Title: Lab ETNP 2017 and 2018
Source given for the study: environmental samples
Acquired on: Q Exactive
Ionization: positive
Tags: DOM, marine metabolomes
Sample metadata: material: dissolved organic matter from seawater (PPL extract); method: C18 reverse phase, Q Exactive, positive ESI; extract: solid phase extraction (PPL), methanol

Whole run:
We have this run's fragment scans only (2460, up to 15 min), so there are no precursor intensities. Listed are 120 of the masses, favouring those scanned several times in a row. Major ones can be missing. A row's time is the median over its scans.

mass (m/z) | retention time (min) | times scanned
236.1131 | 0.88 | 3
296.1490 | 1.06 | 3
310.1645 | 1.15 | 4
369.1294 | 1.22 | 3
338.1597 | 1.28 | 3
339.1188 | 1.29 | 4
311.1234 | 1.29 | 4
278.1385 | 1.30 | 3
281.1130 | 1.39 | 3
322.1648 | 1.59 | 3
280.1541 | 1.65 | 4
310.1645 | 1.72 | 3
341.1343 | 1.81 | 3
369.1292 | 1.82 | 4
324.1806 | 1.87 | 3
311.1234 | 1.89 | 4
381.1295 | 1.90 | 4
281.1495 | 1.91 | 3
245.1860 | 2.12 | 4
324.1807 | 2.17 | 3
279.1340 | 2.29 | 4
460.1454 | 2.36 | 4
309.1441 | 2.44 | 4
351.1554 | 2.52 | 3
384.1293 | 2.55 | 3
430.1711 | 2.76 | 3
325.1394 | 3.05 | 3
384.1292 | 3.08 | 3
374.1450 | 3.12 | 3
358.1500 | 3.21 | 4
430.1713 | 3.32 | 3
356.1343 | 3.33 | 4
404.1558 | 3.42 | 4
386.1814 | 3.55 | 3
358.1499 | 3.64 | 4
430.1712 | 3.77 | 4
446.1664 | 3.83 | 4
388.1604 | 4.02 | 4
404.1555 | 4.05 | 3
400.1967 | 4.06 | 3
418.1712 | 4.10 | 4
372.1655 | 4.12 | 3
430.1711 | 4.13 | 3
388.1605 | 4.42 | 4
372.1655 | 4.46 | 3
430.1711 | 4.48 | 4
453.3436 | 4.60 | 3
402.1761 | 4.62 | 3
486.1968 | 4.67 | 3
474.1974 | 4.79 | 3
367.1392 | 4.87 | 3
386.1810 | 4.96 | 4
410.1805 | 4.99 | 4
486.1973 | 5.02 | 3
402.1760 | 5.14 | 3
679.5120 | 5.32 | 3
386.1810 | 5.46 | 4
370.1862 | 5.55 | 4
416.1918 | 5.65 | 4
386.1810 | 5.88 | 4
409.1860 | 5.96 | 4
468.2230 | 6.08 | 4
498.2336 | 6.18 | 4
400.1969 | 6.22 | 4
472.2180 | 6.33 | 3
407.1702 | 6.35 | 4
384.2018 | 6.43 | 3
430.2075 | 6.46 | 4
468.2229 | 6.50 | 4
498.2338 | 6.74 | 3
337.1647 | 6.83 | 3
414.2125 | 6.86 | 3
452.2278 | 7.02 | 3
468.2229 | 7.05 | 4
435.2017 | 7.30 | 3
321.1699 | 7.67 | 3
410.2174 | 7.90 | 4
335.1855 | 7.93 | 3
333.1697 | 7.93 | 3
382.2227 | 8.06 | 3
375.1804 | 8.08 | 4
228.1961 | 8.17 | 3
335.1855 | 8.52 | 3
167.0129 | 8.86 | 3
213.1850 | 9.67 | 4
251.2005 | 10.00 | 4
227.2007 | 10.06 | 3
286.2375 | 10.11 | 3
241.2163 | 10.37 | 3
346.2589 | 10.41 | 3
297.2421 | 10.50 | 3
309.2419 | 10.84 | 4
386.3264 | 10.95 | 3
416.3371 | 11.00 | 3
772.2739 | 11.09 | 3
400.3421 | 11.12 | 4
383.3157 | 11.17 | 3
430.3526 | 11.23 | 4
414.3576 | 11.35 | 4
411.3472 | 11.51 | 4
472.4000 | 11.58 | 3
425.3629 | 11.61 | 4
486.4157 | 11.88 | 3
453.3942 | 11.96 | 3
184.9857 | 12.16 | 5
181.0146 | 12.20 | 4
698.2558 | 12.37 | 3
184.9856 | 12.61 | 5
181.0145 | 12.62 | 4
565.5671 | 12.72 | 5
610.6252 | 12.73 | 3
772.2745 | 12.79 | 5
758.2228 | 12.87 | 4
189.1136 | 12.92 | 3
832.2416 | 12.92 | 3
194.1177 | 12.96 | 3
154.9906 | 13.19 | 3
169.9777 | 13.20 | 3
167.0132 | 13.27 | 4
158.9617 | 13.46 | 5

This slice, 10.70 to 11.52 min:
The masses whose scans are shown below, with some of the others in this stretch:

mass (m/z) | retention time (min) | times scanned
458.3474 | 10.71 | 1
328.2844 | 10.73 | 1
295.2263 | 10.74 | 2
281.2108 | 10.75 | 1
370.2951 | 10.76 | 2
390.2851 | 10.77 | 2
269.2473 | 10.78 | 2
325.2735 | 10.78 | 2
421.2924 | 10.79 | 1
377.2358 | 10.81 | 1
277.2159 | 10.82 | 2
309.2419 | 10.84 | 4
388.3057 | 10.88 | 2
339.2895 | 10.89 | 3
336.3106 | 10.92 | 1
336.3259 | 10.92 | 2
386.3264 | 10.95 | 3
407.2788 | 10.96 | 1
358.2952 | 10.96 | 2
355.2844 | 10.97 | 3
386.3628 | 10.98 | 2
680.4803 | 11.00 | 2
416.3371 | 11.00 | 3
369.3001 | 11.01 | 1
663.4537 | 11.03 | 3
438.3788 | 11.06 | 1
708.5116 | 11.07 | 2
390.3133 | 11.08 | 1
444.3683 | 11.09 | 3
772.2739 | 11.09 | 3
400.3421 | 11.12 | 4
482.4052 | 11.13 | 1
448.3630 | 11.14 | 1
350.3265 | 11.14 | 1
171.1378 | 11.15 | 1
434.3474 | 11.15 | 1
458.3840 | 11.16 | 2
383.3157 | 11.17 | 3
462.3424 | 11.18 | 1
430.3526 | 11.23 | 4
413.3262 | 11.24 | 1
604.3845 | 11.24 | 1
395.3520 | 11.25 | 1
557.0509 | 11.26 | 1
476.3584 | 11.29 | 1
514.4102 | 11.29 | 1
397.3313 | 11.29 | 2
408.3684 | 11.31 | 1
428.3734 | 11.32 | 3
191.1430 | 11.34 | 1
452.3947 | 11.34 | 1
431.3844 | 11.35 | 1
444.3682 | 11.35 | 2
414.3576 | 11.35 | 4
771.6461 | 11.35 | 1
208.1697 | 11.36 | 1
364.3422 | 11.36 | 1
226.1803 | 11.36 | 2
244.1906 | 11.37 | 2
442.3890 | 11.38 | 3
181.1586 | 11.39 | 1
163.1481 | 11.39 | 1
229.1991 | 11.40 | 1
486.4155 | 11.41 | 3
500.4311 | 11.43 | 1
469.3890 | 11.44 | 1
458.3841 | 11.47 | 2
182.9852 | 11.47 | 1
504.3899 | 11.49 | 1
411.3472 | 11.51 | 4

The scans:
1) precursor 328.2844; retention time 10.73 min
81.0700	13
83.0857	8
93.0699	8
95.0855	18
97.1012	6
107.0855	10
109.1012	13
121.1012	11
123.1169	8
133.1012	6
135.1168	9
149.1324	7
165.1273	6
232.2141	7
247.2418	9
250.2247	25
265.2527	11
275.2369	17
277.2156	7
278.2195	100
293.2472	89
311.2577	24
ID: Likely formula C19H34O3 ([M+NH4]+, ion C19H38NO3+). (p = 0.99).
Peak formulas, by exact mass:
81.0700 C6H9+
83.0857 C6H11+
93.0699 C7H9+
95.0855 C7H11+
97.1012 C7H13+
107.0855 C8H11+
109.1012 C8H13+
121.1012 C9H13+
123.1169 C9H15+
133.1012 C10H13+
135.1168 C10H15+
149.1324 C11H17+
165.1273 C11H17O+
247.2418 C18H31+
265.2527 C18H33O+ loss of CH5NO2
275.2369 C19H31O+ loss of 2 H2O + NH3
293.2472 C19H33O2+ loss of H2O + NH3
311.2577 C19H35O3+ loss of NH3

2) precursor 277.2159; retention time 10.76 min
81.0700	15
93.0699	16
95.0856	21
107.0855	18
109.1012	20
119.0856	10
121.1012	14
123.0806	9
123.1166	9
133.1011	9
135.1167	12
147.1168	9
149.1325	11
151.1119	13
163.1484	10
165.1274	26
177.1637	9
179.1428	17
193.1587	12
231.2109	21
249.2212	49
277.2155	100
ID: The ion is C18H29O2+. (p = 1.00).
Peak formulas, by exact mass:
81.0700 C6H9+ loss of C12H20O2
93.0699 C7H9+ loss of C11H20O2
95.0856 C7H11+ loss of C11H18O2
107.0855 C8H11+ loss of C10H18O2
109.1012 C8H13+ loss of C10H16O2
119.0856 C9H11+ loss of C9H18O2
121.1012 C9H13+ loss of C9H16O2
123.0806 C8H11O+ loss of C10H18O
123.1166 C9H15+ loss of C9H14O2
133.1011 C10H13+ loss of C8H16O2
135.1167 C10H15+ loss of C8H14O2
147.1168 C11H15+ loss of C7H14O2
149.1325 C11H17+ loss of C7H12O2
151.1119 C10H15O+ loss of C8H14O
163.1484 C12H19+ loss of C6H10O2
165.1274 C11H17O+ loss of C7H12O
177.1637 C13H21+ loss of C5H8O2
179.1428 C12H19O+ loss of C6H10O
193.1587 C13H21O+ loss of C5H8O
231.2109 C17H27+ loss of CH2O2
249.2212 C17H29O+ loss of CO
277.2155 C18H29O2+ (precursor)

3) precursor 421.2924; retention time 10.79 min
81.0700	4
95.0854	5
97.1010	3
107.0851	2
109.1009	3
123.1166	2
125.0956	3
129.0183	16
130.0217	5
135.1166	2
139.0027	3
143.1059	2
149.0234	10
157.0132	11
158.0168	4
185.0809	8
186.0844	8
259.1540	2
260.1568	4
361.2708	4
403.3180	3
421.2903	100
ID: Neutral losses: C2H4O2 to 361.2708. Low-mass fragments fit 135.1166 C10H15+, 123.1166 C9H15+, 109.1009 C8H13+, 107.0851 C8H11+, 97.1010 C7H13+, 95.0854 C7H11+, 81.0700 C6H9+.

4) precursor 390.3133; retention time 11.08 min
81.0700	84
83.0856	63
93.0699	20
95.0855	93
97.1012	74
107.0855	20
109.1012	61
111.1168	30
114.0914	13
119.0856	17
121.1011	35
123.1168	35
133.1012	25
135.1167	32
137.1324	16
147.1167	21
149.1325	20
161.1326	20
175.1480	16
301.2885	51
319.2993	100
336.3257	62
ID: Low-mass fragments fit 161.1326 C12H17+, 149.1325 C11H17+, 147.1167 C11H15+, 137.1324 C10H17+, 135.1167 C10H15+, 133.1012 C10H13+, 123.1168 C9H15+, 121.1011 C9H13+, 119.0856 C9H11+, 111.1168 C8H15+, 109.1012 C8H13+, 107.0855 C8H11+, 97.1012 C7H13+, 95.0855 C7H11+, 93.0699 C7H9+, 83.0856 C6H11+, 81.0700 C6H9+.

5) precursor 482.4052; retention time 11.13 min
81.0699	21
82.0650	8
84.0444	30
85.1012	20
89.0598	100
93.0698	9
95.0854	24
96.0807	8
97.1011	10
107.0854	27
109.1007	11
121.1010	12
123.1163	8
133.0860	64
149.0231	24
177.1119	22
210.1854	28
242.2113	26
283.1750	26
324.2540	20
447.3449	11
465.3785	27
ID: The ion is C25H56NO7+. (p = 0.97). Likely class: Organooxygen compounds. This scan alone may not settle the call.
Peak formulas, by exact mass:
81.0699 C6H9+
85.1012 C6H13+
93.0698 C7H9+
95.0854 C7H11+
97.1011 C7H13+
107.0854 C8H11+
109.1007 C8H13+
121.1010 C9H13+
123.1163 C9H15+
210.1854 C13H24NO+
242.2113 C14H28NO2+
283.1750 C12H27O7+ loss of C13H29N
465.3785 C25H53O7+ loss of NH3

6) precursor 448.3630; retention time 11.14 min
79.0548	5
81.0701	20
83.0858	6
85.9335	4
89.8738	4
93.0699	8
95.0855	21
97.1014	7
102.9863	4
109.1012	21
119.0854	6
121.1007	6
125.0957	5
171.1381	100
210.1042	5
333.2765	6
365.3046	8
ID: Likely formula C24H46O6 ([M+NH4]+, ion C24H50NO6+). (p = 0.73).
Peak formulas, by exact mass:
79.0548 C6H7+
81.0701 C6H9+
83.0858 C6H11+
93.0699 C7H9+
95.0855 C7H11+
97.1014 C7H13+
109.1012 C8H13+
119.0854 C9H11+
121.1007 C9H13+
125.0957 C8H13O+
171.1381 C10H19O2+
365.3046 C23H41O3+

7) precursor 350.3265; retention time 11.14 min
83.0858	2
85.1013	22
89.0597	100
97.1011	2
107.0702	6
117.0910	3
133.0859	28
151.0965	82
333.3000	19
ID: Tentatively 2-[2-(2-tridecoxyethoxy)ethoxy]ethanol, CCCCCCCCCCCCCOCCOCCOCCO or a related isomer (C19H40O4, [M+NH4]+). (p = 0.56). Likely class: Organooxygen compounds.
Peak formulas, by exact mass:
85.1013 C6H13+
107.0702 C4H11O3+
151.0965 C6H15O4+ loss of C13H29N
333.3000 C19H41O4+ loss of NH3

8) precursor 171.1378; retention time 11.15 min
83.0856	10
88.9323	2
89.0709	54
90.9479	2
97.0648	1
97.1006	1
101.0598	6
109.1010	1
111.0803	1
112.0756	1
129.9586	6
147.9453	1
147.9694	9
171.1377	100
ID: Likely formula C10H18O2 ([M+H]+, ion C10H19O2+).

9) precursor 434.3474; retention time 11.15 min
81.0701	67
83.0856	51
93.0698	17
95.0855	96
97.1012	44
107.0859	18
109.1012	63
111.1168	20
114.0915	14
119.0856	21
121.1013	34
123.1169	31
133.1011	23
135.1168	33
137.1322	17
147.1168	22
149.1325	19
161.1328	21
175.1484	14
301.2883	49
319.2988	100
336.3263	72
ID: The ion is C23H48NO6+. This scan alone may not settle the call. (p = 0.91).
Peak formulas, by exact mass:
81.0701 C6H9+
83.0856 C6H11+
93.0698 C7H9+
95.0855 C7H11+
97.1012 C7H13+
107.0859 C8H11+
109.1012 C8H13+
111.1168 C8H15+
119.0856 C9H11+
121.1013 C9H13+
123.1169 C9H15+
133.1011 C10H13+
135.1168 C10H15+
137.1322 C10H17+
147.1168 C11H15+
149.1325 C11H17+
161.1328 C12H17+
175.1484 C13H19+
301.2883 C22H37+
319.2988 C22H39O+
336.3263 C22H42NO+

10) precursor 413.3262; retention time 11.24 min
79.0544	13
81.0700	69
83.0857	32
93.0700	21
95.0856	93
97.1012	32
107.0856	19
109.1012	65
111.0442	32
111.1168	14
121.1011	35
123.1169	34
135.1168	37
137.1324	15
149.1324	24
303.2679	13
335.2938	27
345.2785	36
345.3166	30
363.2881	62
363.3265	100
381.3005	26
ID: Likely formula C24H44O5 ([M+H]+, ion C24H45O5+). (p = 0.72).
Peak formulas, by exact mass:
79.0544 C6H7+
81.0700 C6H9+
83.0857 C6H11+
93.0700 C7H9+
95.0856 C7H11+
97.1012 C7H13+
107.0856 C8H11+
109.1012 C8H13+
111.0442 C6H7O2+
111.1168 C8H15+
121.1011 C9H13+
123.1169 C9H15+
135.1168 C10H15+
137.1324 C10H17+
149.1324 C11H17+
303.2679 C21H35O+
335.2938 C22H39O2+ loss of C2H6O3
345.2785 C23H37O2+
363.2881 C23H39O3+
381.3005 C23H41O4+ loss of CH4O

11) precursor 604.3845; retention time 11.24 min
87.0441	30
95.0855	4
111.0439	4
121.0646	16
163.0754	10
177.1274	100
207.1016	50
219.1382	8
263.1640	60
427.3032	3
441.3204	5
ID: [M+NH4]+ of C34H50O8, probably Cc1cc(CCC(=O)OCCOCCOCCOC(=O)CCc2cc(C)c(O)c(C(C)(C)C)c2)cc(C(C)(C)C)c1O. (p = 0.84). Likely class: Benzene and substituted derivatives.
Peak formulas, by exact mass:
87.0441 C4H7O2+
121.0646 C8H9O+
163.0754 C10H11O2+
177.1274 C12H17O+ from *Cc1cc(C)c(O)c(C(C)(C)C)c1
207.1016 C12H15O3+
219.1382 C14H19O2+ from *C(=O)CCc1cc(C)c(O)c(C(C)(C)C)c1
263.1640 C16H23O3+ from *CCOC(=O)CCc1cc(C)c(O)c(C(C)(C)C)c1
441.3204 C25H45O6+ loss of C9H9NO2
Chance of each structure for C34H50O8 [M+NH4]+:
Cc1cc(CCC(=O)OCCOCCOCCOC(=O)CCc2cc(C)c(O)c(C(C)(C)C)c2)cc(C(C)(C)C)c1O (84%)
something else (16%)

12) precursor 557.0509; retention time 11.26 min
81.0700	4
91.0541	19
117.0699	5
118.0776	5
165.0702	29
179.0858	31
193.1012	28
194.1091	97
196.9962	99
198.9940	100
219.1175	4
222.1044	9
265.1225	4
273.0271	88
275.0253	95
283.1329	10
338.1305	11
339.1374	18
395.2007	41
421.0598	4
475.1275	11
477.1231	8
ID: Low-mass fragments fit 117.0699 C9H9+, 91.0541 C7H7+. Possible markers: 91.0541 (benzyl or tropylium).

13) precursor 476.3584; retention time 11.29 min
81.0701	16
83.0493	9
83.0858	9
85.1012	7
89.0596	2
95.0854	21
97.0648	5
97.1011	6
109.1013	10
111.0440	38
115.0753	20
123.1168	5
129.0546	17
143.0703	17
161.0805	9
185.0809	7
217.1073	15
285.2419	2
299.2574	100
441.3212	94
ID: Ion formula probably C25H50NO7+.
Peak formulas, by exact mass:
81.0701 C6H9+
83.0493 C5H7O+
83.0858 C6H11+
85.1012 C6H13+
95.0854 C7H11+
97.0648 C6H9O+
97.1011 C7H13+
109.1013 C8H13+
111.0440 C6H7O2+
115.0753 C6H11O2+
123.1168 C9H15+
129.0546 C6H9O3+
143.0703 C7H11O3+
161.0805 C7H13O4+
185.0809 C9H13O4+
217.1073 C10H17O5+
299.2574 C18H35O3+ loss of C7H15NO4
441.3212 C25H45O6+ loss of H2O + NH3

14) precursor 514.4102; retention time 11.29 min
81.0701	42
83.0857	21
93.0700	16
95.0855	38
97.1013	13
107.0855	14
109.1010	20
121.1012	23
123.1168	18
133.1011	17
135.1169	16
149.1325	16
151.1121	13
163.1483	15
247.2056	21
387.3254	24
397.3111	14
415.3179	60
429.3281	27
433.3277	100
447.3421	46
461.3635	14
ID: Likely formula C29H52O6 ([M+NH4]+, ion C29H56NO6+). (p = 0.98).
Peak formulas, by exact mass:
81.0701 C6H9+
83.0857 C6H11+
93.0700 C7H9+
95.0855 C7H11+
97.1013 C7H13+
107.0855 C8H11+
109.1010 C8H13+
121.1012 C9H13+
123.1168 C9H15+
133.1011 C10H13+
135.1169 C10H15+
149.1325 C11H17+
151.1121 C10H15O+
163.1483 C12H19+
247.2056 C17H27O+
387.3254 C26H43O2+
397.3111 C27H41O2+
461.3635 C29H49O4+ loss of 2 H2O + NH3

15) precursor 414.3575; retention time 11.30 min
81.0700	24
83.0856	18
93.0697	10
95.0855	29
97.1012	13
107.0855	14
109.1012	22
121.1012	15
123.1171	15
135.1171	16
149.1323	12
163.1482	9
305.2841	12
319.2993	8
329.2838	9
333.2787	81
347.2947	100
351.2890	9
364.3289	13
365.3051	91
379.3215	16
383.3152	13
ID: Probably FA 23:2;O2 methyl ester, C24H44O4, as [M+NH4]+. (p = 0.71).
Peak formulas, by exact mass:
81.0700 C6H9+
83.0856 C6H11+
93.0697 C7H9+
95.0855 C7H11+
97.1012 C7H13+
107.0855 C8H11+
109.1012 C8H13+
121.1012 C9H13+
123.1171 C9H15+
135.1171 C10H15+
149.1323 C11H17+
163.1482 C12H19+
305.2841 C21H37O+
319.2993 C22H39O+
329.2838 C23H37O+
333.2787 C22H37O2+
347.2947 C23H39O2+
351.2890 C22H39O3+
365.3051 C23H41O3+
379.3215 C24H43O3+ loss of H2O + NH3
383.3152 C23H43O4+ loss of CH5N

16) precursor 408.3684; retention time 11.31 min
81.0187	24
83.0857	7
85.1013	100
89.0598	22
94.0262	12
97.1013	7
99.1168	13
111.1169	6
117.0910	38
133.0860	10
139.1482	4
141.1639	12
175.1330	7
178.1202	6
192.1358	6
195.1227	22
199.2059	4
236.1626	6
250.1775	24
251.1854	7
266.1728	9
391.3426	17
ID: Ion formula probably C22H50NO5+. (p = 0.64).
Peak formulas, by exact mass:
83.0857 C6H11+
85.1013 C6H13+
97.1013 C7H13+
99.1168 C7H15+
111.1169 C8H15+
117.0910 C6H13O2+
139.1482 C10H19+
141.1639 C10H21+
175.1330 C9H19O3+
195.1227 C8H19O5+
199.2059 C13H27O+
251.1854 C12H27O5+ loss of C10H23N
391.3426 C22H47O5+ loss of NH3
Chance of each structure for C22H46O5 [M+NH4]+:
CCCCCCCCCCOCC(C)OCC(C)OCC(C)OCC(C)O (14%)
something else (86%)

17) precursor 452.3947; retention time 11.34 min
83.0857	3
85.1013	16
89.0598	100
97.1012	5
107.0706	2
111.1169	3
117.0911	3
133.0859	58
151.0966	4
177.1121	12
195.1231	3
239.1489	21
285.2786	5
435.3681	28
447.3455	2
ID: Tentatively CCCCCCCCCCCCCCOCCOCCOCCOCCOCCO or a related isomer (C24H50O6, [M+NH4]+). (p = 0.54). Likely class: Organooxygen compounds.
Peak formulas, by exact mass:
85.1013 C6H13+
97.1012 C7H13+
151.0966 C6H15O4+
239.1489 C10H23O6+
435.3681 C24H51O6+ loss of NH3

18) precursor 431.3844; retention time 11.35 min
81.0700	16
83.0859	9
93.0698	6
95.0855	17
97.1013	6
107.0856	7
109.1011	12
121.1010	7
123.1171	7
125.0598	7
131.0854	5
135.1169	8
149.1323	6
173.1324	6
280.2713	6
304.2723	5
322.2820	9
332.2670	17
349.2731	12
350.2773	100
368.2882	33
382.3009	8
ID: The ion is C24H51N2O4+. Another ion of the same compound would help confirm this. Some main peaks are unassigned, so the spectrum may be mixed.

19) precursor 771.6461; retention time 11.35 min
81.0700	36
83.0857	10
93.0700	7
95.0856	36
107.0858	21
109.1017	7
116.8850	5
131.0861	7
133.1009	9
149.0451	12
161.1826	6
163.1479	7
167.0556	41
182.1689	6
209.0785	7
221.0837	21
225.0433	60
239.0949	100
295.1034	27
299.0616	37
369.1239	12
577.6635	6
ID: Low-mass fragments fit 163.1479 C12H19+, 133.1009 C10H13+, 131.0861 C10H11+, 109.1017 C8H13+, 107.0858 C8H11+, 95.0856 C7H11+, 93.0700 C7H9+, 83.0857 C6H11+, 81.0700 C6H9+.

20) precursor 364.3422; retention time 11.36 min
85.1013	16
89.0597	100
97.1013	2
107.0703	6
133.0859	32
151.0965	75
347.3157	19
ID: Tentatively 2-[2-(2-tetradecoxyethoxy)ethoxy]ethanol, CCCCCCCCCCCCCCOCCOCCOCCO or a related isomer (C20H42O4, [M+NH4]+). (p = 0.61). Likely class: Organooxygen compounds.
Peak formulas, by exact mass:
85.1013 C6H13+
107.0703 C4H11O3+
151.0965 C6H15O4+
347.3157 C20H43O4+ loss of NH3

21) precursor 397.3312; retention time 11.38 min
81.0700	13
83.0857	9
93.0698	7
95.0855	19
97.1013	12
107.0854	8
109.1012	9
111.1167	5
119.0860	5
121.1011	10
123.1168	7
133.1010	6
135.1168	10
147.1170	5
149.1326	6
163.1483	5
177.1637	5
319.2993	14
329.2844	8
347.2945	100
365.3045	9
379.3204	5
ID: Comes out with scan 15, and together they fit one molecule, C24H44O4, as [M+NH4]+ there and [M+H]+ here. That would make the ion C24H45O4+.
Peak formulas, by exact mass:
81.0700 C6H9+
83.0857 C6H11+
93.0698 C7H9+
95.0855 C7H11+
97.1013 C7H13+
107.0854 C8H11+
109.1012 C8H13+
111.1167 C8H15+
119.0860 C9H11+
121.1011 C9H13+
123.1168 C9H15+
133.1010 C10H13+
135.1168 C10H15+
147.1170 C11H15+
149.1326 C11H17+
163.1483 C12H19+
177.1637 C13H21+
319.2993 C22H39O+ loss of C2H6O3
329.2844 C23H37O+
347.2945 C23H39O2+
365.3045 C23H41O3+ loss of CH4O
379.3204 C24H43O3+ loss of H2O

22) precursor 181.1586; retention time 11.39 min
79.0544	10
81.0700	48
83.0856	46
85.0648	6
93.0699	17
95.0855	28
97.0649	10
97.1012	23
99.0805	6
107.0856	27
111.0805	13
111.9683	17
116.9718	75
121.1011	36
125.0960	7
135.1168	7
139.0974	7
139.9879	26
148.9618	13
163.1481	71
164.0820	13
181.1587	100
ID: The ion is C12H21O+. (p = 1.00).
Peak formulas, by exact mass:
79.0544 C6H7+ loss of C6H14O
81.0700 C6H9+ loss of C6H12O
83.0856 C6H11+ loss of C6H10O
85.0648 C5H9O+ loss of C7H12
93.0699 C7H9+ loss of C5H12O
95.0855 C7H11+ loss of C5H10O
97.0649 C6H9O+ loss of C6H12
97.1012 C7H13+ loss of C5H8O
99.0805 C6H11O+ loss of C6H10
107.0856 C8H11+ loss of C4H10O
111.0805 C7H11O+ loss of C5H10
121.1011 C9H13+ loss of C3H8O
125.0960 C8H13O+ loss of C4H8
135.1168 C10H15+ loss of C2H6O
163.1481 C12H19+ loss of H2O
181.1587 C12H21O+ (precursor)

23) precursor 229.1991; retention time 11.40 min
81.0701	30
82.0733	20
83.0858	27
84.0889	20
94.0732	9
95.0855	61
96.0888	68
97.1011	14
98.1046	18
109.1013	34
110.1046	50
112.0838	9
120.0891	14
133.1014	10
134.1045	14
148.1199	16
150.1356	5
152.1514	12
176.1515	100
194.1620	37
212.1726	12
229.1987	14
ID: The ion is C13H26NO2+. What was isolated is the M+1 isotope of that ion.

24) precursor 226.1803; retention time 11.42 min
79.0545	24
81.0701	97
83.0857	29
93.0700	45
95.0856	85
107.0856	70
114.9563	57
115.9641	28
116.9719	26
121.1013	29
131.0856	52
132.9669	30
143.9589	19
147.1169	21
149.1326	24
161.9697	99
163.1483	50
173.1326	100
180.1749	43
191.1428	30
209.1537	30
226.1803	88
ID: Likely formula C13H23NO2 ([M+H]+, ion C13H24NO2+). (p = 0.74).
Peak formulas, by exact mass:
79.0545 C6H7+ loss of C7H17NO2
81.0701 C6H9+ loss of C7H15NO2
83.0857 C6H11+ loss of C7H13NO2
93.0700 C7H9+ loss of C6H15NO2
95.0856 C7H11+ loss of C6H13NO2
107.0856 C8H11+ loss of C5H13NO2
121.1013 C9H13+ loss of C4H11NO2
131.0856 C10H11+
147.1169 C11H15+
149.1326 C11H17+ loss of C2H7NO2
163.1483 C12H19+ loss of CH5NO2
173.1326 C13H17+ loss of 2 H2O + NH3
180.1749 C12H22N+ loss of CH2O2
191.1428 C13H19O+ loss of H2O + NH3
209.1537 C13H21O2+ loss of NH3
226.1803 C13H24NO2+ (precursor)

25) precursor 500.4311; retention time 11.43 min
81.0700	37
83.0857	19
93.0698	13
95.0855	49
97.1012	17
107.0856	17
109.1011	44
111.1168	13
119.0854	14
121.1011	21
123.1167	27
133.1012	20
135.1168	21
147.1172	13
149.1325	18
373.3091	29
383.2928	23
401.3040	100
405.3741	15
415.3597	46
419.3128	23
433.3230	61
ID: Likely formula C29H54O5 ([M+NH4]+, ion C29H58NO5+). (p = 0.97).
Peak formulas, by exact mass:
81.0700 C6H9+
83.0857 C6H11+
93.0698 C7H9+
95.0855 C7H11+
97.1012 C7H13+
107.0856 C8H11+
109.1011 C8H13+
111.1168 C8H15+
119.0854 C9H11+
121.1011 C9H13+
123.1167 C9H15+
133.1012 C10H13+
135.1168 C10H15+
147.1172 C11H15+
149.1325 C11H17+
405.3741 C27H49O2+

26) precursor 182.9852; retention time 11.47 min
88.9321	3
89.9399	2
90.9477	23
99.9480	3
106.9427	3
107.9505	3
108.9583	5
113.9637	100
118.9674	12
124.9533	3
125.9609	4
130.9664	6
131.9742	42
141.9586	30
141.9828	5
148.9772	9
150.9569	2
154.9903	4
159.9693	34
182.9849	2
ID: Probably not a sample metabolite as such: iron adduct ion, FeC5H7N2O2+. (p = 0.91)

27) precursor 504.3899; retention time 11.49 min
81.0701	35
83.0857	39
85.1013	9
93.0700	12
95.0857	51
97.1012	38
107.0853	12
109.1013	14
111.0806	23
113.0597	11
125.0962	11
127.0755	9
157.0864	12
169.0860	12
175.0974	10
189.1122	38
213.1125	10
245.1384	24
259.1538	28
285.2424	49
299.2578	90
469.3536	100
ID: Ion formula probably C27H54NO7+.
Peak formulas, by exact mass:
81.0701 C6H9+
83.0857 C6H11+
85.1013 C6H13+
93.0700 C7H9+
95.0857 C7H11+
97.1012 C7H13+
107.0853 C8H11+
109.1013 C8H13+
111.0806 C7H11O+
113.0597 C6H9O2+
125.0962 C8H13O+
127.0755 C7H11O2+
157.0864 C8H13O3+
169.0860 C9H13O3+
175.0974 C8H15O4+
189.1122 C9H17O4+
213.1125 C11H17O4+
245.1384 C12H21O5+
259.1538 C13H23O5+
285.2424 C17H33O3+
299.2578 C18H35O3+
469.3536 C27H49O6+ loss of H2O + NH3

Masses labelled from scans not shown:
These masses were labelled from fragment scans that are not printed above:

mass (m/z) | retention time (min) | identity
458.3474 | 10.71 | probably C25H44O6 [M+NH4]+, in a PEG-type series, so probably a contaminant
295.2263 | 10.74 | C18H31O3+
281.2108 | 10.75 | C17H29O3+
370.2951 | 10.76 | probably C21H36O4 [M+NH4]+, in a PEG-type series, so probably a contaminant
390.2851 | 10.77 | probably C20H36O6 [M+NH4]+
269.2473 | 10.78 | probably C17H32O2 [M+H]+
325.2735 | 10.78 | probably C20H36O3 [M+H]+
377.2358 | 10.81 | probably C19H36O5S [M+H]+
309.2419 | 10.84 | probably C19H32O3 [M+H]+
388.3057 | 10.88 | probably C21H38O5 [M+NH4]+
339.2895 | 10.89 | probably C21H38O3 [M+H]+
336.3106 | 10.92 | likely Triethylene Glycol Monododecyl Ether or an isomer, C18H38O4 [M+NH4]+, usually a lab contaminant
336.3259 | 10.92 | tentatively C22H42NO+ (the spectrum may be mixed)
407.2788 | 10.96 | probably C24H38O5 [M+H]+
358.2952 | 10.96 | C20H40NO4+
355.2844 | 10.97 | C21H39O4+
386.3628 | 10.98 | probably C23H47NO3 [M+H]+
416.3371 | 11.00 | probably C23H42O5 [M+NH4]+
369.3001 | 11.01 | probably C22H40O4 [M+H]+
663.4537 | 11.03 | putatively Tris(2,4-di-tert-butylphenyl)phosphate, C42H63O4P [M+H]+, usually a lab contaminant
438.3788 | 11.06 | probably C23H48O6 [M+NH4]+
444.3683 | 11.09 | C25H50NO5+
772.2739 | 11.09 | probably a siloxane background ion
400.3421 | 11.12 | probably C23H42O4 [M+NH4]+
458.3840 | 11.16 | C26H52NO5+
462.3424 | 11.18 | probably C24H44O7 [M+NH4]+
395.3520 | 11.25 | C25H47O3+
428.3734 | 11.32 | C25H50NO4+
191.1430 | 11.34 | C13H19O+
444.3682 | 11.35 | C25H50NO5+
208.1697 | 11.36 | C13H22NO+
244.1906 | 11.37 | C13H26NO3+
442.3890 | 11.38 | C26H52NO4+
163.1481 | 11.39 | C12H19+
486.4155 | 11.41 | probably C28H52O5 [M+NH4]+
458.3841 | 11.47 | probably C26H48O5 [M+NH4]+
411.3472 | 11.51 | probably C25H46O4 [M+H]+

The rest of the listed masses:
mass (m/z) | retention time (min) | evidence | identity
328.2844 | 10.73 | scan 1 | probably C19H34O3 [M+NH4]+
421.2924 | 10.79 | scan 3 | unknown
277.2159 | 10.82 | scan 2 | C18H29O2+
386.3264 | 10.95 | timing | probably [M+NH4]+ of the molecule that gives 369.3001 (C22H40O4)
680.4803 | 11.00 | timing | probably [M+NH4]+ of the molecule that gives 663.4537 (putatively Tris(2,4-di-tert-butylphenyl)phosphate), usually a lab contaminant
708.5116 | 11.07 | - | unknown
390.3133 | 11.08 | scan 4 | unknown
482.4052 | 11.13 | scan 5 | probably C25H56NO7+
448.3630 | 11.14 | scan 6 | probably C24H46O6 [M+NH4]+
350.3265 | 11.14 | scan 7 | tentatively 2-[2-(2-tridecoxyethoxy)ethoxy]ethanol or an isomer, C19H40O4 [M+NH4]+, usually a lab contaminant
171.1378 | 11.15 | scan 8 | probably C10H18O2 [M+H]+
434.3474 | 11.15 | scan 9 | probably C23H48NO6+
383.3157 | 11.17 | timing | probably [M+H]+ of the molecule that gives 400.3421 (C23H42O4)
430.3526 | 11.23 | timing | probably [M+NH4]+ of the molecule that gives 413.3262 (C24H44O5)
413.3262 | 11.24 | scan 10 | probably C24H44O5 [M+H]+
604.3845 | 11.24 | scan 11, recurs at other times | likely Cc1cc(CCC(=O)OCCOCCOCCOC(=O)CCc2cc(C)c(O)c(C(C)(C)C)c2)cc(C(C)(C)C)c1O, C34H50O8 [M+NH4]+, usually a lab contaminant (perhaps background, or a peak's tail)
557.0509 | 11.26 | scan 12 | unknown
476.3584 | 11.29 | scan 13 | tentatively C25H50NO7+
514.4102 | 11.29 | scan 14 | probably C29H52O6 [M+NH4]+
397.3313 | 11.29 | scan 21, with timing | probably [M+H]+ of the molecule that gives 414.3576 (likely FA 23:2;O2 methyl ester)
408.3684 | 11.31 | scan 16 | tentatively C22H50NO5+
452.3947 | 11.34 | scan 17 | tentatively CCCCCCCCCCCCCCOCCOCCOCCOCCOCCO or an isomer, C24H50O6 [M+NH4]+, usually a lab contaminant
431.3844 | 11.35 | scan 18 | probably C24H51N2O4+ (the spectrum may be mixed)
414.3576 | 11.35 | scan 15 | likely FA 23:2;O2 methyl ester, C24H44O4 [M+NH4]+
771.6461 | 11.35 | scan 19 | unknown
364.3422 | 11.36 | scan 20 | tentatively 2-[2-(2-tetradecoxyethoxy)ethoxy]ethanol or an isomer, C20H42O4 [M+NH4]+, usually a lab contaminant
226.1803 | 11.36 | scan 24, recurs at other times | probably C13H23NO2 [M+H]+ (perhaps background, or a peak's tail)
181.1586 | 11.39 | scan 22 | C12H21O+
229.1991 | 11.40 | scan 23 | perhaps an isotope peak of C13H26NO2+
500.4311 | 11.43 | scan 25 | probably C29H54O5 [M+NH4]+
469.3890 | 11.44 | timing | probably [M+H]+ of the molecule that gives 486.4155 (C28H52O5)
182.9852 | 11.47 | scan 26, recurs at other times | probably an iron adduct ion (perhaps background, or a peak's tail)
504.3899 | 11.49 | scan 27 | tentatively C27H54NO7+

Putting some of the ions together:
- At 11.01 min, 2 masses probably come from one molecule, C22H40O4: 369.3001 [M+H]+ and 386.3264 [M+NH4]+.
- At 11.03 min, 2 masses probably come from one molecule, putatively Tris(2,4-di-tert-butylphenyl)phosphate (C42H63O4P), usually a lab contaminant: 663.4537 [M+H]+ and 680.4803 [M+NH4]+.
- At 11.12 min, 2 masses probably come from one molecule, C23H42O4: 400.3421 [M+NH4]+ and 383.3157 [M+H]+.
- At 11.24 min, 2 masses probably come from one molecule, C24H44O5: 413.3262 [M+H]+ and 430.3526 [M+NH4]+.
- At 11.35 min, 2 masses probably come from one molecule, likely FA 23:2;O2 methyl ester (C24H44O4): 414.3576 [M+NH4]+ and 397.3313 [M+H]+.
- At 11.41 min, 2 masses probably come from one molecule, C28H52O5: 486.4155 [M+NH4]+ and 469.3890 [M+H]+.